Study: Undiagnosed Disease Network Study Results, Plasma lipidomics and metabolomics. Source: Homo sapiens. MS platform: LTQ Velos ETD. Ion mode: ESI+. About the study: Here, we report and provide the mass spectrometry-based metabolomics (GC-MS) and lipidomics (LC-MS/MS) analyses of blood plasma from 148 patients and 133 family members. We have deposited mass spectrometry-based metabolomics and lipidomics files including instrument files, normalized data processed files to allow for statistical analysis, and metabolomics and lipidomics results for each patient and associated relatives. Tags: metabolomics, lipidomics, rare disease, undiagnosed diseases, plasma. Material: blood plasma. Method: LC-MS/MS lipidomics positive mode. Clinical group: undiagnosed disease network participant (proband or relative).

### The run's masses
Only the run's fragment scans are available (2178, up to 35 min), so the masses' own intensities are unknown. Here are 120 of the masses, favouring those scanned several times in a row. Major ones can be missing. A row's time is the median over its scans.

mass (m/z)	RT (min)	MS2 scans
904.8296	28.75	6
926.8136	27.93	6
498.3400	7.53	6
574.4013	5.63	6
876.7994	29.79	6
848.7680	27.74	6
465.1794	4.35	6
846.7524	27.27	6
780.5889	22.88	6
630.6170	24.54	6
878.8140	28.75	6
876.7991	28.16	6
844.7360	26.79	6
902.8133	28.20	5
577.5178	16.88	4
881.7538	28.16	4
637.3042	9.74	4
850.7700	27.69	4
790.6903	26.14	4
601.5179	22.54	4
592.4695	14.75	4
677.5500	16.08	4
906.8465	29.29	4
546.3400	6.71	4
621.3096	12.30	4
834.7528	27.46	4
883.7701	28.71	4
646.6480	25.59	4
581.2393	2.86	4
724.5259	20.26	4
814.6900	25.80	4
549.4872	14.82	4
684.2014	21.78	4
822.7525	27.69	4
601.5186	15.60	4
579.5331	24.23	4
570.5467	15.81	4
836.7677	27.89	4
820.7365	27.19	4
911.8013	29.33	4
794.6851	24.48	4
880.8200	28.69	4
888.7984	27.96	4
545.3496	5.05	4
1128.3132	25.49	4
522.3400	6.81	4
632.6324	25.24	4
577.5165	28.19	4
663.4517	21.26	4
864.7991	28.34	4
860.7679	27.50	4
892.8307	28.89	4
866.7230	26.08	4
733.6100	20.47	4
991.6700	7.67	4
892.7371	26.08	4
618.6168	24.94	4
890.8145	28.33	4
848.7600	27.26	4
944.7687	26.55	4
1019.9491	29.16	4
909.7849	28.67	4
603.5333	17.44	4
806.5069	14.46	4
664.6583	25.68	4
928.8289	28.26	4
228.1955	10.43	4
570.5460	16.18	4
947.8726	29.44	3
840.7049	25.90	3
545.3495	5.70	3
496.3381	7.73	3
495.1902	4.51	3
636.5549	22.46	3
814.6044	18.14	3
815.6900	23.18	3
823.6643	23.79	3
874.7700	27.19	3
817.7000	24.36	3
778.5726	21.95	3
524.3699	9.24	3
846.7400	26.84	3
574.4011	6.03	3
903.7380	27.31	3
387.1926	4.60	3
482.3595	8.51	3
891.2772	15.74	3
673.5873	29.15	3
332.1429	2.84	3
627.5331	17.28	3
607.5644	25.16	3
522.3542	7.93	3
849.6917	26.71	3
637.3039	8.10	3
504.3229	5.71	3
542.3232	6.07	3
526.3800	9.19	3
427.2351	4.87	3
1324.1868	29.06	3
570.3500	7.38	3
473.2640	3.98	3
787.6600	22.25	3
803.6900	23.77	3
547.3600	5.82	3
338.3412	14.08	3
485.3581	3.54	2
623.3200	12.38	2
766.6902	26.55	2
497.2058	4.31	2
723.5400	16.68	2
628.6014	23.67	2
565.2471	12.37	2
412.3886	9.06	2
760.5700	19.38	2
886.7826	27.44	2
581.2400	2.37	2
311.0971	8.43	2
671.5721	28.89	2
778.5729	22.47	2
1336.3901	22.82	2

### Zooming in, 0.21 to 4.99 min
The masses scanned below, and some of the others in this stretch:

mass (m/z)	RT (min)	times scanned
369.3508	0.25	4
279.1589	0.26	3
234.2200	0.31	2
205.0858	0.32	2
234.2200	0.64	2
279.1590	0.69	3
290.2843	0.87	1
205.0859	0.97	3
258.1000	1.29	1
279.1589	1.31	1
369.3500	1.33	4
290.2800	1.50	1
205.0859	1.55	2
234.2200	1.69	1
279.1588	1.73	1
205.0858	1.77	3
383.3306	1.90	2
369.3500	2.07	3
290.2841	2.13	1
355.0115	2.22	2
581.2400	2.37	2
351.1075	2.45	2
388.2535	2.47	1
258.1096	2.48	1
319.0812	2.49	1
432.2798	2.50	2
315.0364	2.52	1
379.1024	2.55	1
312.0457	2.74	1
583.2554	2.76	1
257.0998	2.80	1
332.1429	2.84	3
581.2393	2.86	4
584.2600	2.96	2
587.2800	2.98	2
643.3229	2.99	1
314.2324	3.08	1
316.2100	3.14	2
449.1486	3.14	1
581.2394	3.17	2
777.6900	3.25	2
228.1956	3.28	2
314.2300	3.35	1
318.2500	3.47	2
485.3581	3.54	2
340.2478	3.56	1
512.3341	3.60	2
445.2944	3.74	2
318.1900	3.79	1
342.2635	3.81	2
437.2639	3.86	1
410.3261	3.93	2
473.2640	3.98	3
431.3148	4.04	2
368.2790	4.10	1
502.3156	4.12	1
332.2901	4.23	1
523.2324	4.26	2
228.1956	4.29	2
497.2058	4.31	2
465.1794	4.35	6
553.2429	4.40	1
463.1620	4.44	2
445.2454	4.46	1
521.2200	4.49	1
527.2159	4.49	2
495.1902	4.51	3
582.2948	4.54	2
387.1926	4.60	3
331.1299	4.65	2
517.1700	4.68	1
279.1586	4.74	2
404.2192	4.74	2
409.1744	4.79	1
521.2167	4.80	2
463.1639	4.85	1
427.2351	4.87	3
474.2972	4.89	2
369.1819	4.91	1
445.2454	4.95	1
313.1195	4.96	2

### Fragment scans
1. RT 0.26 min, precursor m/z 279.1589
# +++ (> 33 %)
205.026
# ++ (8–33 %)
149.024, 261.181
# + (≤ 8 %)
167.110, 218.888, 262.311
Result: Tentative composition C16H23O4+. A better scan would help confirm this. Some main peaks are unassigned, so the spectrum may be mixed.

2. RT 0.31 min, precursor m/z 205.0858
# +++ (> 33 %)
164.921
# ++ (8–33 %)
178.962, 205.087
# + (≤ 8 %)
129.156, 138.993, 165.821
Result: Likely inorganic or metal-containing ion. A better scan would help confirm this.

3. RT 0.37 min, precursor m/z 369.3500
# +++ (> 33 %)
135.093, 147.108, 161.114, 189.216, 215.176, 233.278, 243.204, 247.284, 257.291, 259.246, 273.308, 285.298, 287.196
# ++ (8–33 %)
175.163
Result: Tentative composition C27H45+. A better scan would help confirm this. Some main peaks are unassigned, so the spectrum may be mixed.

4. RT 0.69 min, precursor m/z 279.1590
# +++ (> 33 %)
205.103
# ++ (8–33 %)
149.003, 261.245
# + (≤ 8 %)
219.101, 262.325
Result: The ion is C16H23O4+. A better scan would help confirm this.

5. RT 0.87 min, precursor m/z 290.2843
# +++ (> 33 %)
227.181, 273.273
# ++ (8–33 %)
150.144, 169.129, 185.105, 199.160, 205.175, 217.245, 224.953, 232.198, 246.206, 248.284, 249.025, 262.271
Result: Tentative composition C20H36N+. A better scan would help confirm this. Some main peaks are unassigned, so the spectrum may be mixed.

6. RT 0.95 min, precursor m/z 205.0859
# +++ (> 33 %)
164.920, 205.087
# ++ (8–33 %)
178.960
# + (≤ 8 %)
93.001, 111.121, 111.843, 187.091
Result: Likely inorganic or metal-containing ion. A better scan would help confirm this.

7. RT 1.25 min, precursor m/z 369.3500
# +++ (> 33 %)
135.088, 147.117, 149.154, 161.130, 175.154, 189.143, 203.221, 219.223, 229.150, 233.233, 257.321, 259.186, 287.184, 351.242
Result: Tentative composition C27H45+. A better scan would help confirm this. Some main peaks are unassigned, so the spectrum may be mixed.

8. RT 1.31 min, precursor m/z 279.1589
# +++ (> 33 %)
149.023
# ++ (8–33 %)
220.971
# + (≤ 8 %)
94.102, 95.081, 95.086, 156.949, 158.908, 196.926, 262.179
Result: Likely formula C16H22O4 ([M+H]+, ion C16H23O4+). Class: Benzene and substituted derivatives.
Peak assignments: 149.023 = C8H5O3+

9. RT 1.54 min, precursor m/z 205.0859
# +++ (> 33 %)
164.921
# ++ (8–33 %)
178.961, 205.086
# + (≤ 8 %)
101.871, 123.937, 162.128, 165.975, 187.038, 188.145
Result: Likely inorganic or metal-containing ion. A better scan would help confirm this.

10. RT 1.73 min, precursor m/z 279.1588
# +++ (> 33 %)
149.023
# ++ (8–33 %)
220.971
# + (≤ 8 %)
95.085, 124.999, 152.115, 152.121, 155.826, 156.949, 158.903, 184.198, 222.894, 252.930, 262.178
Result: Likely formula C16H22O4 ([M+H]+, ion C16H23O4+). Class: Benzene and substituted derivatives.
Peak assignments: 149.023 = C8H5O3+

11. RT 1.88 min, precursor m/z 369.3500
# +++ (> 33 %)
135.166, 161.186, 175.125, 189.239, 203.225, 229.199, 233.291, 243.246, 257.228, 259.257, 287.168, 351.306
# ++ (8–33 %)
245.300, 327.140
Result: Tentative composition C27H45+. A better scan would help confirm this. Some main peaks are unassigned, so the spectrum may be mixed.

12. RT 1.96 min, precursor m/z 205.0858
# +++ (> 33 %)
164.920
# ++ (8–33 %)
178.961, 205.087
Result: Likely inorganic or metal-containing ion.

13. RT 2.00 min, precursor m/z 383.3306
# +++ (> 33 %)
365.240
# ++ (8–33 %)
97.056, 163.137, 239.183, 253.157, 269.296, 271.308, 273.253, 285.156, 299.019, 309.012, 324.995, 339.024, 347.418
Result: Tentative composition C27H43O+. A better scan would help confirm this. Some main peaks are unassigned, so the spectrum may be mixed.

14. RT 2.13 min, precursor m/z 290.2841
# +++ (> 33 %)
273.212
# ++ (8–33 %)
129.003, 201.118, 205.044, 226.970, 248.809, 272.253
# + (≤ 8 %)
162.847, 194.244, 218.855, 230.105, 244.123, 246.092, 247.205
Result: Tentative composition C20H36N+. A better scan would help confirm this. Some main peaks are unassigned, so the spectrum may be mixed.

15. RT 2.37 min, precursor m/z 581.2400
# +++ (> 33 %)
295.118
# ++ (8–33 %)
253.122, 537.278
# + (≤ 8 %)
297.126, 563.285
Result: Tentative composition C33H33N4O6+. A better scan would help confirm this.
Peak assignments: 253.122 = C17H17O2+; 295.118 = C16H15N4O2+

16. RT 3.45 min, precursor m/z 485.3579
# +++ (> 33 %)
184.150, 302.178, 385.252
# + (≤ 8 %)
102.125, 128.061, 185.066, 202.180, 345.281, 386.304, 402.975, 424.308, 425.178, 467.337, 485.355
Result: Tentative composition C26H49N2O6+. A better scan would help confirm this. Some main peaks are unassigned, so the spectrum may be mixed.

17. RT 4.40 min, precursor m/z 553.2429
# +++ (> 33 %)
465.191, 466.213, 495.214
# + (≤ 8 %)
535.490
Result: Formula candidates: C32H33N4O5+ 0.09. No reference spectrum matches.

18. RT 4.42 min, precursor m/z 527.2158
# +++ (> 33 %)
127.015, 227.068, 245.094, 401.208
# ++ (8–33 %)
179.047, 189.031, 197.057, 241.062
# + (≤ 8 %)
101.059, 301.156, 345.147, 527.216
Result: Likely formula C22H40O10P2 ([M+H]+, ion C22H41O10P2+).
Peak assignments: 101.059 = C5H9O2+; 127.015 = C2H8O4P+; 179.047 = C6H12O4P+; 189.031 = C7H10O4P+; 197.057 = C6H14O5P+; 227.068 = C7H16O6P+; 241.062 = C11H14O4P+; 245.094 = C11H18O4P+; 401.208 = C20H34O6P+; 527.216 = C22H41O10P2+ (precursor)
Possible structures for C22H40O10P2 [M+H]+ (probability): COP(=O)(OC)OCC(CO)(CO)COP(=O)(OC)Oc1ccc(C(C)(C)C)cc1C(C)(C)C (in silico) 14%; something else 86%

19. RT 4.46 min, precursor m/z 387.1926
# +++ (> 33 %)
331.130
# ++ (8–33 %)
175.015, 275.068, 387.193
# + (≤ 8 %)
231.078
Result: Precursor loses C4H8 to 331.130. Formula candidates: C19H32O6P+ 0.39. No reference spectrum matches.

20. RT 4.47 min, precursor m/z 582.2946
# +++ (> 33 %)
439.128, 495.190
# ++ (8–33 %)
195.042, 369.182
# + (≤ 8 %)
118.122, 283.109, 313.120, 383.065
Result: No confident formula. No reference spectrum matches.

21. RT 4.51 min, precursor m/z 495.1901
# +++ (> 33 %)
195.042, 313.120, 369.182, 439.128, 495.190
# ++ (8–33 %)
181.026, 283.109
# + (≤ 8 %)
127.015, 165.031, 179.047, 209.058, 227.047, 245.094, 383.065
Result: Precursor loses C4H8 to 439.128. Formula candidates: C21H37O9P2+ 0.78. If right, neutral C21H36O9P2, [M+H]+. If C21H37O9P2+: peaks explained: 439.128 C17H29O9P2+, 383.065 C13H21O9P2+, 369.182 C19H30O5P+, 313.120 C15H22O5P+, 283.109 C14H20O4P+, 245.094 C11H18O4P+, 209.058 C7H14O5P+, 195.042 C6H12O5P+, 181.026 C5H10O5P+, 179.047 C6H12O4P+, 165.031 C5H10O4P+, 127.015 C2H8O4P+. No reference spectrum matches.

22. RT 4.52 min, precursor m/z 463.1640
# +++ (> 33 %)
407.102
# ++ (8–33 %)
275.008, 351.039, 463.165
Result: Precursor loses C4H8 to 407.102. Formula candidates: C20H33O8P2+ 0.15. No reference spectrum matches.

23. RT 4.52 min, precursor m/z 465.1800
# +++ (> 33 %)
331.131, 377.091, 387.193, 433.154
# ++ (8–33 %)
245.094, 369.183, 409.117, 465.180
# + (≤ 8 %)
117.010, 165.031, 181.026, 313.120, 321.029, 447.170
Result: Precursor loses CH4O to 433.154. Formula candidates: C20H35O8P2+ 0.34. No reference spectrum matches.

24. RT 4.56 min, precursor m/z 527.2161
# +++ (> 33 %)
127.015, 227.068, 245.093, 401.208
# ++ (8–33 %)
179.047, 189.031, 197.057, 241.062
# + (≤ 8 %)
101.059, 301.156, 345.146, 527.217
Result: Likely formula C22H40O10P2 ([M+H]+, ion C22H41O10P2+).
Peak assignments: 127.015 = C2H8O4P+; 179.047 = C6H12O4P+; 189.031 = C7H10O4P+; 197.057 = C6H14O5P+; 227.068 = C7H16O6P+; 241.062 = C11H14O4P+; 245.093 = C11H18O4P+; 401.208 = C20H34O6P+; 527.217 = C22H41O10P2+ (precursor)
Possible structures for C22H40O10P2 [M+H]+ (probability): COP(=O)(OC)OCC(CO)(CO)COP(=O)(OC)Oc1ccc(C(C)(C)C)cc1C(C)(C)C (in silico) 14%; something else 86%

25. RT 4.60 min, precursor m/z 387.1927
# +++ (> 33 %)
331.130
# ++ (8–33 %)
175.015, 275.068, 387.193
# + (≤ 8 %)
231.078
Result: Tentative composition C22H23N6O+. Possibly formed in the source.
Peak assignments: 331.130 = C18H15N6O+; 387.193 = C22H23N6O+ (precursor)

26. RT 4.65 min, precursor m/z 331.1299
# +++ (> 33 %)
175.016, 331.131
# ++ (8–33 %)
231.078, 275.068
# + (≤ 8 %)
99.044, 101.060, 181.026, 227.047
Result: Tentative composition C15H24O6P+.
Peak assignments: 101.060 = C5H9O2+; 175.016 = C6H8O4P+; 227.047 = C10H12O4P+; 231.078 = C10H16O4P+; 275.068 = C11H16O6P+; 331.131 = C15H24O6P+ (precursor)
Possible structures for C15H23O6P [M+H]+ (probability): CCCCOP(=O)(OCC1(CO)COC1)Oc1ccccc1 (in silico) 15%; something else 85%

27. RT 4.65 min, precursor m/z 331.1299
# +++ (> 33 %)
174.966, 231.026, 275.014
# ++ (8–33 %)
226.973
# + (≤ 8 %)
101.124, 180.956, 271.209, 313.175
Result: Tentative composition C18H15N6O+. Possibly formed in the source. Some main peaks are unassigned, so the spectrum may be mixed.

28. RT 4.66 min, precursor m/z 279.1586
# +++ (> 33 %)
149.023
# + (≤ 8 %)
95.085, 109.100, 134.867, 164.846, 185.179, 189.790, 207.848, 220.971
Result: Likely formula C16H22O4 ([M+H]+, ion C16H23O4+). Class: Benzene and substituted derivatives.
Peak assignments: 95.085 = C7H11+; 149.023 = C8H5O3+

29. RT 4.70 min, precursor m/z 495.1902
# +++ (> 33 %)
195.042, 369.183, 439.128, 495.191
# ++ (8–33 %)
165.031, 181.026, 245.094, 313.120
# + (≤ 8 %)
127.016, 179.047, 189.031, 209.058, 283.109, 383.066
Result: Precursor loses C4H8 to 439.128. Formula candidates: C21H37O9P2+ 0.64. If right, neutral C21H36O9P2, [M+H]+. If C21H37O9P2+: fragment formulas: 439.128 C17H29O9P2+, 383.066 C13H21O9P2+, 369.183 C19H30O5P+, 313.120 C15H22O5P+, 283.109 C14H20O4P+, 245.094 C11H18O4P+, 195.042 C6H12O5P+, 189.031 C7H10O4P+, 181.026 C5H10O5P+, 165.031 C5H10O4P+. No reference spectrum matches.

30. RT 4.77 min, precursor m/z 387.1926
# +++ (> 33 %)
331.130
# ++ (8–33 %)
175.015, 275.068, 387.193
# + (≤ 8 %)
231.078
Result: Precursor loses C4H8 to 331.130. Formula candidates: C19H32O6P+ 0.39. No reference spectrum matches.

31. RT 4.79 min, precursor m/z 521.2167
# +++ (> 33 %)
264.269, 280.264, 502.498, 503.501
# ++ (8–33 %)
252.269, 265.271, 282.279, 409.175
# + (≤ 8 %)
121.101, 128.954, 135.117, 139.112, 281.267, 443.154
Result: By mass alone: 139.112 C9H15O+, 135.117 C10H15+, 121.101 C9H13+. No confident formula. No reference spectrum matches.

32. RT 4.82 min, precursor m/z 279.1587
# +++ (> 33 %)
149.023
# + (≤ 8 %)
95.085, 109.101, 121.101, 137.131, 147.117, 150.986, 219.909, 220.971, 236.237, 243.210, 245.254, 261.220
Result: Tentatively Dibutyl phthalate, CCCCOC(=O)c1ccccc1C(=O)OCCCC or a related isomer (C16H22O4, [M+H]+). Class: Benzene and substituted derivatives.
Peak assignments: 149.023 = C8H5O3+

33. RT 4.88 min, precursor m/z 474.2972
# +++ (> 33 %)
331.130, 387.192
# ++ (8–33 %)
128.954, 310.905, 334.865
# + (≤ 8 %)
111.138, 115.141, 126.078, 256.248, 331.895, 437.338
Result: Formula candidates: C24H45NO6P+ 0.16. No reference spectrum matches.

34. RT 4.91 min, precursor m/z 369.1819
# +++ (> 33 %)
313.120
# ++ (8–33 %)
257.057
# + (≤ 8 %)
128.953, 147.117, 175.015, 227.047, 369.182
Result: Precursor loses C4H8 to 313.120. Formula candidates: C19H30O5P+ 0.70; C24H26NaO2+ 0.10; C21H30KO3+ 0.09. If right, neutral C19H29O5P, [M+H]+. If C19H30O5P+: peaks explained: 313.120 C15H22O5P+, 257.057 C11H14O5P+, 175.015 C6H8O4P+. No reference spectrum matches.

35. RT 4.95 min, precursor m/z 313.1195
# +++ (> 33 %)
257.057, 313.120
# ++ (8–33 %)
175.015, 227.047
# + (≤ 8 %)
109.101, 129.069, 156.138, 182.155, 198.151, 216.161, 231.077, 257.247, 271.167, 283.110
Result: Precursor loses C4H8 to 257.057. Formula candidates: C15H22O5P+ 0.57. If right, neutral C15H21O5P, [M+H]+. If C15H22O5P+: fragment formulas: 257.057 C11H14O5P+, 231.077 C10H16O4P+, 227.047 C10H12O4P+, 175.015 C6H8O4P+, 129.069 C10H9+. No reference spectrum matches.

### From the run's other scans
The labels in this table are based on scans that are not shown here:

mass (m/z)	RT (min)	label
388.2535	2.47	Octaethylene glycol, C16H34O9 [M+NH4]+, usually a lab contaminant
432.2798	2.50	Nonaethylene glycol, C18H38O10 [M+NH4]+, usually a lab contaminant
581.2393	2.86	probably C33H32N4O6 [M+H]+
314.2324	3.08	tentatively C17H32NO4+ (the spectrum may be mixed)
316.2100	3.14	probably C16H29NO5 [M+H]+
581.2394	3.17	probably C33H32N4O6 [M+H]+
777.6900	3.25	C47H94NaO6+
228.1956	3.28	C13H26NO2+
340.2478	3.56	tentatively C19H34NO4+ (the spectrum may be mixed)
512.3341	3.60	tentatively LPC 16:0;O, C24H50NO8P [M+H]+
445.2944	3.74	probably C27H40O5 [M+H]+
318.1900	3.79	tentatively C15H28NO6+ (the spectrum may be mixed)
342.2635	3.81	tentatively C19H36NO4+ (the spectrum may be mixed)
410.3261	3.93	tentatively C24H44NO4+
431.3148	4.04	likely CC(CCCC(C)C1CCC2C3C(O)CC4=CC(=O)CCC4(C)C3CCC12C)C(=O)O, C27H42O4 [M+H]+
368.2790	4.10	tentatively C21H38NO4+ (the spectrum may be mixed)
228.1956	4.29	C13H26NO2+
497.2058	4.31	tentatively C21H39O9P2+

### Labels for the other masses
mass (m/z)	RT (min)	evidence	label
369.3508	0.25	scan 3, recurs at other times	tentatively C27H45+ (the spectrum may be mixed) (perhaps background, or a peak's tail)
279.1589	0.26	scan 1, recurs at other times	tentatively C16H23O4+ (the spectrum may be mixed) (perhaps background, or a peak's tail)
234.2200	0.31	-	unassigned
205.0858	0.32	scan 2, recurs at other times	probably an inorganic or metal-containing ion (perhaps background, or a peak's tail)
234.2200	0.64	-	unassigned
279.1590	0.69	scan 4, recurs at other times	probably C16H23O4+ (perhaps background, or a peak's tail)
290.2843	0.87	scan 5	tentatively C20H36N+ (the spectrum may be mixed)
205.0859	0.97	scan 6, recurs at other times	probably an inorganic or metal-containing ion (perhaps background, or a peak's tail)
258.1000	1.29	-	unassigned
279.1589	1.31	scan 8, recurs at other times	probably C16H22O4 [M+H]+ (perhaps background, or a peak's tail)
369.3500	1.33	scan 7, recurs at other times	tentatively C27H45+ (the spectrum may be mixed) (perhaps background, or a peak's tail)
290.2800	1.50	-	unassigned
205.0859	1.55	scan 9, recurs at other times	probably an inorganic or metal-containing ion (perhaps background, or a peak's tail)
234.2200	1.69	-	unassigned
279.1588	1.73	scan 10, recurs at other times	probably C16H22O4 [M+H]+ (perhaps background, or a peak's tail)
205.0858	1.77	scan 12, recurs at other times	probably an inorganic or metal-containing ion (perhaps background, or a peak's tail)
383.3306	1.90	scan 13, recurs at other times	tentatively C27H43O+ (the spectrum may be mixed) (perhaps background, or a peak's tail)
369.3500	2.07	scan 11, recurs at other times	tentatively C27H45+ (the spectrum may be mixed) (perhaps background, or a peak's tail)
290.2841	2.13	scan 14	tentatively C20H36N+ (the spectrum may be mixed)
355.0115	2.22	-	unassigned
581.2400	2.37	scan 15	tentatively C33H33N4O6+
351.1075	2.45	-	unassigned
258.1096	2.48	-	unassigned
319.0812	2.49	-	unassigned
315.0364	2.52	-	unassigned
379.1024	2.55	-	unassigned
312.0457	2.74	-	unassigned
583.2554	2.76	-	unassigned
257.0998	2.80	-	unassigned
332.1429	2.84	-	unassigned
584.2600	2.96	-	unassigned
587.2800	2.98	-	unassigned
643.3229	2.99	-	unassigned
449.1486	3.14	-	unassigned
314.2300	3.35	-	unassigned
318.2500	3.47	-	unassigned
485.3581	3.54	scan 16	tentatively C26H49N2O6+ (the spectrum may be mixed)
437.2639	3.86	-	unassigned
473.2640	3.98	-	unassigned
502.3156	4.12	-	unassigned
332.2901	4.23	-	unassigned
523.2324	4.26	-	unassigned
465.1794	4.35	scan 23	unassigned
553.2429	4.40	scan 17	unassigned
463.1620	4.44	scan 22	unassigned
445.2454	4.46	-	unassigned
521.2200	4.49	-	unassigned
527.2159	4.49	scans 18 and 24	probably C22H40O10P2 [M+H]+
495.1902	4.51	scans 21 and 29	unassigned
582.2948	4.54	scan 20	unassigned
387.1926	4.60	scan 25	tentatively C22H23N6O+
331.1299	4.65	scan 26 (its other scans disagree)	tentatively C15H24O6P+
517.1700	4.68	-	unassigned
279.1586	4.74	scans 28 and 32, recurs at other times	tentatively Dibutyl phthalate or an isomer, C16H22O4 [M+H]+, usually a lab contaminant (perhaps background, or a peak's tail)
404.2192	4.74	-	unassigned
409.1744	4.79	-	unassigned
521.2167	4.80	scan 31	unassigned
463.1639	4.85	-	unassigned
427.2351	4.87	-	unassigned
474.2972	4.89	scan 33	unassigned
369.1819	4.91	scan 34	unassigned
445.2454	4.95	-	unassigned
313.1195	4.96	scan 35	unassigned